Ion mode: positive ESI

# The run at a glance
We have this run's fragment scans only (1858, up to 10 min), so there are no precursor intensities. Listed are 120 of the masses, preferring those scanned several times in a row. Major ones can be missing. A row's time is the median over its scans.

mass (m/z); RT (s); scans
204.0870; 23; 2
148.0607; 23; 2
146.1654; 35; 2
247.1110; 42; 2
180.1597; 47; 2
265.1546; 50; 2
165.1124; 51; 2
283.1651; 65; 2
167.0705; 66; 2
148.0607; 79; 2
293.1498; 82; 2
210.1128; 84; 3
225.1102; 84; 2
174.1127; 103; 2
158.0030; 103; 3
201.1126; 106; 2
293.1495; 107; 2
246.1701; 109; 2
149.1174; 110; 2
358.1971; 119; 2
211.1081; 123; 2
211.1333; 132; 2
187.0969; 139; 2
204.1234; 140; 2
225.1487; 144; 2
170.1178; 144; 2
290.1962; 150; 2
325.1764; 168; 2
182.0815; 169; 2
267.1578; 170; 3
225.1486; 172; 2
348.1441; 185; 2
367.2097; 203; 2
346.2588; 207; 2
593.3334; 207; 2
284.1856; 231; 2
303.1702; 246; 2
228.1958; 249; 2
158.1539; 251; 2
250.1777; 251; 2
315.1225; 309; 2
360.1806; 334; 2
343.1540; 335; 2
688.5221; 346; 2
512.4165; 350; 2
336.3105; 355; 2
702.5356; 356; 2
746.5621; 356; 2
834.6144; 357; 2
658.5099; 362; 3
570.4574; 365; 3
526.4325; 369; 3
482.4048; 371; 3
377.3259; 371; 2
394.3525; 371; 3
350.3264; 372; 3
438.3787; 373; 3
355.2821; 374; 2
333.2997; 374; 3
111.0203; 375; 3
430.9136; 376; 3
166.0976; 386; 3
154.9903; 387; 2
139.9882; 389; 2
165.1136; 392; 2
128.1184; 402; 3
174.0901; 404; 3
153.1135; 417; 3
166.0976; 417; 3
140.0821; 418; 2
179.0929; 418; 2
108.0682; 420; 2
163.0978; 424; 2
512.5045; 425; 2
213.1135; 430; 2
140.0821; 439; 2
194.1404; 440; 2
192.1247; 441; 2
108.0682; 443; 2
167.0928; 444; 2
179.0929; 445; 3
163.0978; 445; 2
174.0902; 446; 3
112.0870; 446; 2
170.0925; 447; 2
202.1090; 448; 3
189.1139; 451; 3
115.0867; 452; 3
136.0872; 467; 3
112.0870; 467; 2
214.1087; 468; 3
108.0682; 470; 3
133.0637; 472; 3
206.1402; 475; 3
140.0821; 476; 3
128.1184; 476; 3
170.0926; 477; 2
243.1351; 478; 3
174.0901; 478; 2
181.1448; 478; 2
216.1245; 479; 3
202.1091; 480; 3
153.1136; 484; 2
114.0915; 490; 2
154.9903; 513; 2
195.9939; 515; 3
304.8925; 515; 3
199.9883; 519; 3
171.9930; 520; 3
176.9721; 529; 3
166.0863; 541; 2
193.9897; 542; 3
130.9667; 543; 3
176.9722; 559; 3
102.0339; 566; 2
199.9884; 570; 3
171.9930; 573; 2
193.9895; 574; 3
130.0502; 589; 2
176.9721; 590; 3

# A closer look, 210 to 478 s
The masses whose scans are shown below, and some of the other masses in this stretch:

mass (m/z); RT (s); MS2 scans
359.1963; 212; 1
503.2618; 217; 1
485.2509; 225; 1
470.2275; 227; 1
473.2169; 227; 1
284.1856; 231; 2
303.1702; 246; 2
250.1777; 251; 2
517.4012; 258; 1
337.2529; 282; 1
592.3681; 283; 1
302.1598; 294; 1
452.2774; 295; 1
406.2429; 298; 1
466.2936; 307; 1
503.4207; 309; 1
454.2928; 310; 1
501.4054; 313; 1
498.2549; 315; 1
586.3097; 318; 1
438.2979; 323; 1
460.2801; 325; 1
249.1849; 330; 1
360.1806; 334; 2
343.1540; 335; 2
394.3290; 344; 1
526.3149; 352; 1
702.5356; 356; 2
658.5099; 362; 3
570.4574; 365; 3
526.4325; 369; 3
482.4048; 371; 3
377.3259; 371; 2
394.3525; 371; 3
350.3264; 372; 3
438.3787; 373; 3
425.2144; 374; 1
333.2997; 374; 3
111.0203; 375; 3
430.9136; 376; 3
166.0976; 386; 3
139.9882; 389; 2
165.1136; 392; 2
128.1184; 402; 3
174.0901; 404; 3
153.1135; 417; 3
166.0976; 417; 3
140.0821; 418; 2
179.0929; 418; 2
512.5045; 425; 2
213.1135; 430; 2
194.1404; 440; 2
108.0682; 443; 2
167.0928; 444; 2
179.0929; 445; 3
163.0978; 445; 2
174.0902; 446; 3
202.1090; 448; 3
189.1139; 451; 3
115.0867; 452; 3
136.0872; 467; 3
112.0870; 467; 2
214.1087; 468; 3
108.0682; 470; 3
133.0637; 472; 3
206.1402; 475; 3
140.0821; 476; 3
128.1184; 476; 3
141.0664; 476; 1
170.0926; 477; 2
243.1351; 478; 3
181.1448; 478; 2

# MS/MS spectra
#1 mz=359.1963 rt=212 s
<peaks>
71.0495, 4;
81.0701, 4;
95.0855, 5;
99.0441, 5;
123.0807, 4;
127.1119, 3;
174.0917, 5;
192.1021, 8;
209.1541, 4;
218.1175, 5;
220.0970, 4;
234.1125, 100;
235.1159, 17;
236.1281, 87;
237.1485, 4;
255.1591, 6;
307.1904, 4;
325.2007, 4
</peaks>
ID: Ion formula probably C20H27N2O4+. Another ion of the same compound would help confirm this.

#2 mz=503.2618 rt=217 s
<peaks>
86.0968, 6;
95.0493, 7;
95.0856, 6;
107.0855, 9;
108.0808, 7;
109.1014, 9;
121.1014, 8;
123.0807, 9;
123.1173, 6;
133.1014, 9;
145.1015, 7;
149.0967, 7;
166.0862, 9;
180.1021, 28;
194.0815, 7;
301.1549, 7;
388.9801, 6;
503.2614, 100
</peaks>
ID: Fragments with one fitting formula: 133.1014 C10H13+, 123.0807 C8H11O+, 121.1014 C9H13+, 109.1014 C8H13+, 107.0855 C8H11+. Formula: undetermined. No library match.

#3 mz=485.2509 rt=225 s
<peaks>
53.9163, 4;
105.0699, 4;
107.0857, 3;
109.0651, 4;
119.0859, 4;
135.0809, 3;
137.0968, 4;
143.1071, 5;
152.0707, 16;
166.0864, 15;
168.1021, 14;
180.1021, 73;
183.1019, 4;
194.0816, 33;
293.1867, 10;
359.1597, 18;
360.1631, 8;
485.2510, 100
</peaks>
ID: Ion formula C26H38NaO7+; adduct and structure open. Another ion of the same compound would help confirm this. Some main peaks are unassigned, so the spectrum may be mixed.

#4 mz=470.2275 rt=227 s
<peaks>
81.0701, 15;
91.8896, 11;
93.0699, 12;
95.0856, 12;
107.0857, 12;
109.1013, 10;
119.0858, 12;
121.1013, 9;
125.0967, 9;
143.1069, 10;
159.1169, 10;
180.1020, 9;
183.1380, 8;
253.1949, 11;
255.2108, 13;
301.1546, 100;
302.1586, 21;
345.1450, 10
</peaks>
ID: Fragments with one fitting formula: 119.0858 C9H11+, 107.0857 C8H11+, 95.0856 C7H11+, 93.0699 C7H9+, 81.0701 C6H9+. Formula: undetermined. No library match.

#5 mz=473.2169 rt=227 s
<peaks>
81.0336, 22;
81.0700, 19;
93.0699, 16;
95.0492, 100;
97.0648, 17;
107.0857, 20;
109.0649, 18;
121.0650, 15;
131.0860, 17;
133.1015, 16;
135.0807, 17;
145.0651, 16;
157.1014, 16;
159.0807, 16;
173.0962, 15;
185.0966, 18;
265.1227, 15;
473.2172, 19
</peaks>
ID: Peaks explained: 185.0966 C13H13O+, 109.0649 C7H9O+, 107.0857 C8H11+, 95.0492 C6H7O+, 81.0700 C6H9+, 81.0336 C5H5O+. Ion C26H33O8+, likely [M+H]+ of C26H32O8; structure open.
Structure candidates for C26H32O8 [M+H]+, most likely first: deoxylimonoic acid, CC1=C2CC(=O)OC(c3ccoc3)C2(C)CCC1C12COC(=O)CC1OC(C)(C)C2CC(=O)O (26%); C=C1C2CCC3(C)C(c4ccoc4)OC(=O)CC13OC1CC(=O)OC(C)(C)C(C(=O)OC)C12C (6%); CC1(C)OC2CC(=O)OCC23C1CC(=O)C1(C)C3CCC2(C)C(c3ccoc3)OC(=O)CC21O (4%); C=C1C2CCC3(C)C(c4ccoc4)OC(=O)CC13OC1CC(=O)C(C)(C)C(C(O)C(=O)O)C12C (4%); something else (60%)

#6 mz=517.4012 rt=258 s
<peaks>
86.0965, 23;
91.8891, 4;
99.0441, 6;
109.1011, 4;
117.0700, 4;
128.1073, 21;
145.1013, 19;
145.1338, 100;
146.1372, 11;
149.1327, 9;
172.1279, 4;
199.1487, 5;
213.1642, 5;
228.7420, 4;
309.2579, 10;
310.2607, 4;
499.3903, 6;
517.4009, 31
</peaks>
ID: Assigned product ions: 145.1338 C7H17N2O+, 128.1073 C7H14NO+, 86.0965 C5H12N+. Ion C31H53N2O4+, likely [M+H]+ of C31H52N2O4; structure open. Likely class: Steroids and steroid derivatives.
Structure candidates for C31H52N2O4 [M+H]+, most likely first: CC(=O)NCCCCCNC(=O)CCC(C)C1CCC2C3CCC4CC(O)CCC4(C)C3CC(=O)C12C (in silico) (14%); CC(=O)NCCCCCNC(=O)CCC(C)C1CCC2C3C(O)CC4CC(=O)CCC4(C)C3CCC12C (in silico) (4%); something else (82%)

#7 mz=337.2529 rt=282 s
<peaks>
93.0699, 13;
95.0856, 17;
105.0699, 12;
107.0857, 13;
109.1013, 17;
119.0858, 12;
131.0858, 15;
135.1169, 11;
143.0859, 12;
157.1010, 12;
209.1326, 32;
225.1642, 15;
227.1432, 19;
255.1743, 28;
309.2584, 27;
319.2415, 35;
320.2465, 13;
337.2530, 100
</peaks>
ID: Fragment formulas: 319.2415 C24H31+, 309.2584 C23H33+, 255.1743 C18H23O+, 209.1326 C16H17+. Ion formula C24H33O+; adduct and structure open.

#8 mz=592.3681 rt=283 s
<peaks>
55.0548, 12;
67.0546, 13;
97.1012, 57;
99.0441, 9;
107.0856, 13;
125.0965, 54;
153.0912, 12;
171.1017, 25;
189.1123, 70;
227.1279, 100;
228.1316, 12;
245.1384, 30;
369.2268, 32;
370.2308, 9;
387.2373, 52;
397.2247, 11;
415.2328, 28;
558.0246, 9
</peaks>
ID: Ion C29H54NO11+, likely [M+NH4]+ of C29H50O11; structure open.

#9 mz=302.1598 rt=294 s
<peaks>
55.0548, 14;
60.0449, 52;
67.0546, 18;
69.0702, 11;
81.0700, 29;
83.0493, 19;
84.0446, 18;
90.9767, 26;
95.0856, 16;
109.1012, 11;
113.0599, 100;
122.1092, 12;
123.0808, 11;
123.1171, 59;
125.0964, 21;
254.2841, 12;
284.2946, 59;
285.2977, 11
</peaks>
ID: Ion formula probably C14H24NO6+.
Structure candidates for C14H20O6 [M+NH4]+, most likely first: C=C(C)C(=O)OCCOC(=O)C1CCCCC1C(=O)O (14%); 10-epi-colletodiol, CC1CC=CC(=O)OC(C)CC(O)C(O)C=CC(=O)O1 (8%); something else (78%)

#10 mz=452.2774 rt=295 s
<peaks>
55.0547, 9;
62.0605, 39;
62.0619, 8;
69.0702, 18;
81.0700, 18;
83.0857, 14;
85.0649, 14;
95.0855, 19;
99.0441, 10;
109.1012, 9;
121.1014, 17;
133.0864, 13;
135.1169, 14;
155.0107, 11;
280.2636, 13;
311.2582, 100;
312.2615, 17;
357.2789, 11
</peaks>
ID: [M+H]+ of LPE 16:1, C21H42NO7P (rule-based lipid annotation).

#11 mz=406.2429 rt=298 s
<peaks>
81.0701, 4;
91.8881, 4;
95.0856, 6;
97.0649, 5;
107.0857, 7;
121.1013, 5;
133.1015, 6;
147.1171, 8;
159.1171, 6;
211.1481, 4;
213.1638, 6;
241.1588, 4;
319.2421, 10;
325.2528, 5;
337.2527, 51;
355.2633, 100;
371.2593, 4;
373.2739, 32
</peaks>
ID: Ion formula probably C19H36NO8+. A better scan would help confirm this. Some main peaks are unassigned, so the spectrum may be mixed.

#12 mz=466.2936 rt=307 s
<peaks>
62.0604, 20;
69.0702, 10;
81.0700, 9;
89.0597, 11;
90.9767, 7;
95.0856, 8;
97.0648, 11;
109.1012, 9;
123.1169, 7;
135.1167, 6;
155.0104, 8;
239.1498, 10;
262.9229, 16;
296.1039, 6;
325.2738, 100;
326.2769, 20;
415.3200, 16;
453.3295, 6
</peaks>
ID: LPE 17:1, C22H44NO7P, [M+H]+; lysophosphatidylethanolamine by its class-specific fragments.

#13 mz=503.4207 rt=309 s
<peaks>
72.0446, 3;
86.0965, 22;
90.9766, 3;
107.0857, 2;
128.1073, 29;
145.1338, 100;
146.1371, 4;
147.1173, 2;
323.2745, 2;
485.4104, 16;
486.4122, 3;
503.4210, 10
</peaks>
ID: Ion C31H55N2O3+, likely [M+H]+ of C31H54N2O3; structure open. Likely class: Steroids and steroid derivatives.
Structure candidates for C31H54N2O3 [M+H]+, most likely first: CC(=O)NCCCCCNC(=O)CCC(C)C1CCC2C3CCC4CC(O)CCC4(C)C3CCC12C (in silico) (20%); something else (80%)

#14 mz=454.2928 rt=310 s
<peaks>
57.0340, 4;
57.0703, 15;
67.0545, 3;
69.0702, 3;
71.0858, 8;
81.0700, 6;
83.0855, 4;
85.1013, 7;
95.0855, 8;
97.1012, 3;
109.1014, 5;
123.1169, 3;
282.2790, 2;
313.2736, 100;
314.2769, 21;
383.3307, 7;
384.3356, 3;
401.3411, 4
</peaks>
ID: LPE 16:0, C21H44NO7P, [M+H]+; lysophosphatidylethanolamine by its class-specific fragments.

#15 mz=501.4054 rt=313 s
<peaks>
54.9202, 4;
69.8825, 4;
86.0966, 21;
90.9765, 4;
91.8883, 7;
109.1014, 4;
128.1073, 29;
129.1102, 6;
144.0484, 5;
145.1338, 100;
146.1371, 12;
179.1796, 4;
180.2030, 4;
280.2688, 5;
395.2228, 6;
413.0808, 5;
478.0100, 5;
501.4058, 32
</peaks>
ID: Fragments with one fitting formula: 145.1338 C7H17N2O+, 128.1073 C7H14NO+, 86.0966 C5H12N+. Possible markers: 86.0966 (leucine or isoleucine immonium). Candidate ion formulas, none certain: C31H53N2O3+, score 0.21. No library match.

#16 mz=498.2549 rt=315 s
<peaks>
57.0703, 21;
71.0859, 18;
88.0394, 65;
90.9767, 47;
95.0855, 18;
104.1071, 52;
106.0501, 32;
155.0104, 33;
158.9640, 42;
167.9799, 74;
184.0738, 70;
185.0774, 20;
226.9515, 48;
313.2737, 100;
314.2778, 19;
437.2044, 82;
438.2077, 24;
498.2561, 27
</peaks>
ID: Appears at about the same time as scan 14, and the two masses fit one molecule, C21H44NO7P, as [M+H]+ there and [M+2Na-H]+ here. From this scan alone: Fragments with one fitting formula: 106.0501 C3H8NO3+, 104.1071 C5H14NO+, 88.0394 C3H6NO2+, 71.0859 C5H11+, 57.0703 C4H9+. Possible markers: 104.1071 (choline). Formula: undetermined. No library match.

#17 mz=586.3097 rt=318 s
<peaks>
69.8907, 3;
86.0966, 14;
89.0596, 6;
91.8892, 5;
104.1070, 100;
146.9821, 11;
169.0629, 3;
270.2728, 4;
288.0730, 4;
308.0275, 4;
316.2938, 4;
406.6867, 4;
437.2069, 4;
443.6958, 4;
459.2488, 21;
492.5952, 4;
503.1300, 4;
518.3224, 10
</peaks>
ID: Fragments with one fitting formula: 104.1070 C5H14NO+, 89.0596 C4H9O2+, 86.0966 C5H12N+. Possible markers: 104.1070 (choline). Formula: undetermined. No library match.

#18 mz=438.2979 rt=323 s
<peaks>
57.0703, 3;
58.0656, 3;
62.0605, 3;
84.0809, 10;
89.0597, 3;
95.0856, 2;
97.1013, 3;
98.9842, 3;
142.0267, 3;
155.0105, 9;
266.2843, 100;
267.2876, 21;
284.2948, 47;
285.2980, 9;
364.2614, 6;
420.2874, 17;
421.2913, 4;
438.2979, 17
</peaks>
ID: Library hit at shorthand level: LPE O-16:1 | C21H44NO6P | [M+H]+. Double-bond position and branching are not determined. Compound class: ether lysophosphatidylethanolamine.

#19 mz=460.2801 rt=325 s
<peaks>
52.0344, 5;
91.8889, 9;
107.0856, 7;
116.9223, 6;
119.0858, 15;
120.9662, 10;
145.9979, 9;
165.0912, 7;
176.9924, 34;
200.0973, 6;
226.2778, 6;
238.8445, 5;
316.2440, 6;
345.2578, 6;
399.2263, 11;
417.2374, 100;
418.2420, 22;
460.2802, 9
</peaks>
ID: Comes out with scan 18, and together they fit one molecule, C21H44NO6P, as [M+H]+ there and [M+Na]+ here. Assigned product ions: 417.2374 C19H39NaO6P+, 399.2263 C19H37NaO5P+, 176.9924 C3H7NaO5P+, 119.0858 C9H11+. Tentatively the lipid LPE O-16:1 (C21H44NO6P, [M+Na]+).

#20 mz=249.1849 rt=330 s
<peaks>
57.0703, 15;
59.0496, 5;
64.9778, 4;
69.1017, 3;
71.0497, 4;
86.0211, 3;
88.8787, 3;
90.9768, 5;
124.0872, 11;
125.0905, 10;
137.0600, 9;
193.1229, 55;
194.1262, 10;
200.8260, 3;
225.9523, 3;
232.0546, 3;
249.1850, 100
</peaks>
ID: Precursor loses C4H8 to 193.1229. Tentatively 3',5'-Bis(tert-butyl)-4'-hydroxyacetophenone, CC(=O)c1cc(C(C)(C)C)c(O)c(C(C)(C)C)c1 (C16H24O2, [M+H]+).
Structure candidates for C16H24O2 [M+H]+, most likely first: 3',5'-Bis(tert-butyl)-4'-hydroxyacetophenone, CC(=O)c1cc(C(C)(C)C)c(O)c(C(C)(C)C)c1 (69%); methyl 3,5-ditert-butylbenzoate, COC(=O)c1cc(C(C)(C)C)cc(C(C)(C)C)c1 (6%); 3,5-ditert-butyl-2-methoxybenzaldehyde, COc1c(C=O)cc(C(C)(C)C)cc1C(C)(C)C (4%); something else (21%)

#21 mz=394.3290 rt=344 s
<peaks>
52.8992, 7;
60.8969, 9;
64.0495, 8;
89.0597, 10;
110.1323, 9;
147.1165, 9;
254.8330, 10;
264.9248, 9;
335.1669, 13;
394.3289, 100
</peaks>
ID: Ion formula C22H45NNaO3+; adduct and structure open. Another ion of the same compound would help confirm this.

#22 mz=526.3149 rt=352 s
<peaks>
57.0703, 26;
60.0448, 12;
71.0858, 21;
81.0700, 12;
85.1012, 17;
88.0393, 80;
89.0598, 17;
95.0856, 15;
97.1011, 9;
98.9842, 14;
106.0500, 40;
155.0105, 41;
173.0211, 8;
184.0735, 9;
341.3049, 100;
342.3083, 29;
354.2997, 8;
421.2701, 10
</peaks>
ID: Tentatively the lipid LPS 18:0 (C24H48NO9P, [M+H]+).

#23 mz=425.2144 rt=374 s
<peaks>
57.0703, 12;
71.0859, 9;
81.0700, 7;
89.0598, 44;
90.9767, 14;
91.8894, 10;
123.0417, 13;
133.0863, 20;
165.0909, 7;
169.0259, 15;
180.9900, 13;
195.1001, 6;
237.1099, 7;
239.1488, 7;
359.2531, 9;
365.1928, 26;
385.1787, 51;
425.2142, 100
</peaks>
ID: Precursor loses C2H4O2 to 365.1928. Ion formula probably C20H34NaO8+.
Structure candidates for C20H34O8 [M+Na]+, most likely first: CC(=O)OC(CC(=O)OCC(C)C)(CC(=O)OCC(C)C)C(=O)OCC(C)C (10%); something else (90%)

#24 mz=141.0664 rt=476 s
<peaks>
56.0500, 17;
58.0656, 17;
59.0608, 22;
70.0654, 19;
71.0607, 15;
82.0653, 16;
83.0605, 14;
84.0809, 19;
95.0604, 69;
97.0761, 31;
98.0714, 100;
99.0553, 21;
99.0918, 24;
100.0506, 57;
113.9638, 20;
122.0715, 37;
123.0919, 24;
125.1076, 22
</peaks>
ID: Precursor loses C2H2O to 99.0553, CO2 to 97.0761, CH2O2 to 95.0604. Fragment formulas: 99.0553 C4H7N2O+, 97.0761 C5H9N2+, 95.0604 C5H7N2+, 59.0608 C2H7N2+. Ion C6H9N2O2+, likely [M+H]+ of C6H8N2O2; structure open.

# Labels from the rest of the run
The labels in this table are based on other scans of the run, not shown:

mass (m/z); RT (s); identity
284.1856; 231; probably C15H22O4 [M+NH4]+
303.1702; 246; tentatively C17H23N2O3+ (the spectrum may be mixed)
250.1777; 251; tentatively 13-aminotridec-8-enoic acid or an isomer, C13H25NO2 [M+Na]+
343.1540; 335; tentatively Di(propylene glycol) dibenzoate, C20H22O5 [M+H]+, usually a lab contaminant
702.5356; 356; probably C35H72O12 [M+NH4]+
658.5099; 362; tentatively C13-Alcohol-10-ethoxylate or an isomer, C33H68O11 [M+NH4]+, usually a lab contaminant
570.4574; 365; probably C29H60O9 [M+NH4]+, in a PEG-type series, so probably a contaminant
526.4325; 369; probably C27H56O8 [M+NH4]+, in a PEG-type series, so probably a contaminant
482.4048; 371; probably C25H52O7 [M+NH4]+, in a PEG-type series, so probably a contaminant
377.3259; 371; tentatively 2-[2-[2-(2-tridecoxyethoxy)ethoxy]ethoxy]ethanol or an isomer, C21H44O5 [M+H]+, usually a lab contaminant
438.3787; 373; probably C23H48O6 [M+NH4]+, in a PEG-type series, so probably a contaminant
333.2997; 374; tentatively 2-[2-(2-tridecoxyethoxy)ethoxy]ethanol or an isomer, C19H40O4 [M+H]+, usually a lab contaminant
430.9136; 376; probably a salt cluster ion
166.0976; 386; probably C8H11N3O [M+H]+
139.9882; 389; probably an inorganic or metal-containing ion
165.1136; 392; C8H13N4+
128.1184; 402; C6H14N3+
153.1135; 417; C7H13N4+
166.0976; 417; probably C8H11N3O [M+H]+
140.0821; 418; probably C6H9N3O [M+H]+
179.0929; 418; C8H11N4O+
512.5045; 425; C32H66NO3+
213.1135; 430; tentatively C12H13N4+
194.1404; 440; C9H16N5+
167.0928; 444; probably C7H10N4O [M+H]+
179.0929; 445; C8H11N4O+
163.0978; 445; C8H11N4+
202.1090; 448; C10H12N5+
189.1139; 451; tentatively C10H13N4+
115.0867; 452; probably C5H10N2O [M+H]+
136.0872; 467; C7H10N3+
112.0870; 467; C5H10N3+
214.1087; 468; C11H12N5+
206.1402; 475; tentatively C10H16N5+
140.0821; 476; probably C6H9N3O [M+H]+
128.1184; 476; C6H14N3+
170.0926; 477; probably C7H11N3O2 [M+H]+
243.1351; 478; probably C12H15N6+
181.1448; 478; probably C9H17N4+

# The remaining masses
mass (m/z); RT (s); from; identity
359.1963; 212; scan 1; tentatively C20H27N2O4+
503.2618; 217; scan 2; unknown
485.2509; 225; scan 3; probably C26H38NaO7+ (the spectrum may be mixed)
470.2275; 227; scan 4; unknown
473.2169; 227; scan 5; probably C26H32O8 [M+H]+
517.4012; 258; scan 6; probably C31H52N2O4 [M+H]+
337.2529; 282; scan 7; C24H33O+
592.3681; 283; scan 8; probably C29H50O11 [M+NH4]+
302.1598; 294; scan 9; tentatively C14H24NO6+
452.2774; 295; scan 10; LPE 16:1, C21H42NO7P [M+H]+
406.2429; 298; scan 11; tentatively C19H36NO8+ (the spectrum may be mixed)
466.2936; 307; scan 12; LPE 17:1, C22H44NO7P [M+H]+
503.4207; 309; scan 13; probably C31H54N2O3 [M+H]+
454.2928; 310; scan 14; LPE 16:0, C21H44NO7P [M+H]+
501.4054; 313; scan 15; unknown
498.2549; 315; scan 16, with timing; probably [M+2Na-H]+ of the molecule that gives 454.2928 (LPE 16:0)
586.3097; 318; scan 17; unknown
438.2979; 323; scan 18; putatively LPE O-16:1, C21H44NO6P [M+H]+
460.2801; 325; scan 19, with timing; probably [M+Na]+ of the molecule that gives 438.2979 (putatively LPE O-16:1)
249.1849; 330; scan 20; tentatively 3',5'-Bis(tert-butyl)-4'-hydroxyacetophenone, C16H24O2 [M+H]+, usually a lab contaminant
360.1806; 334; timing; probably [M+NH4]+ of the molecule that gives 343.1540 (tentatively Di(propylene glycol) dibenzoate), usually a lab contaminant
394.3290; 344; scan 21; probably C22H45NNaO3+
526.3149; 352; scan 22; tentatively LPS 18:0, C24H48NO9P [M+H]+
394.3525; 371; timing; probably [M+NH4]+ of the molecule that gives 377.3259 (C21H44O5), usually a lab contaminant
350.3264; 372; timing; probably [M+NH4]+ of the molecule that gives 333.2997 (tentatively 2-[2-(2-tridecoxyethoxy)ethoxy]ethanol or an isomer), usually a lab contaminant
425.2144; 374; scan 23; tentatively C20H34NaO8+
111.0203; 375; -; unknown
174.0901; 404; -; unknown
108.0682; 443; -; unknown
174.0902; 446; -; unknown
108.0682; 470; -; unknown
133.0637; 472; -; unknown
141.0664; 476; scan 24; probably C6H8N2O2 [M+H]+

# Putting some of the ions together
- At 310 s, 2 masses probably come from one molecule, LPE 16:0 (C21H44NO7P): 454.2928 [M+H]+ and 498.2549 [M+2Na-H]+.
- At 323 s, 2 masses probably come from one molecule, putatively LPE O-16:1 (C21H44NO6P): 438.2979 [M+H]+ and 460.2801 [M+Na]+.
- At 335 s, 2 masses probably come from one molecule, tentatively Di(propylene glycol) dibenzoate (C20H22O5), usually a lab contaminant: 343.1540 [M+H]+ and 360.1806 [M+NH4]+.
- At 371 s, 2 masses probably come from one molecule, tentatively 2-[2-[2-(2-tridecoxyethoxy)ethoxy]ethoxy]ethanol or an isomer (C21H44O5), usually a lab contaminant: 377.3259 [M+H]+ and 394.3525 [M+NH4]+.
- At 374 s, 2 masses probably come from one molecule, tentatively 2-[2-(2-tridecoxyethoxy)ethoxy]ethanol or an isomer (C19H40O4), usually a lab contaminant: 333.2997 [M+H]+ and 350.3264 [M+NH4]+.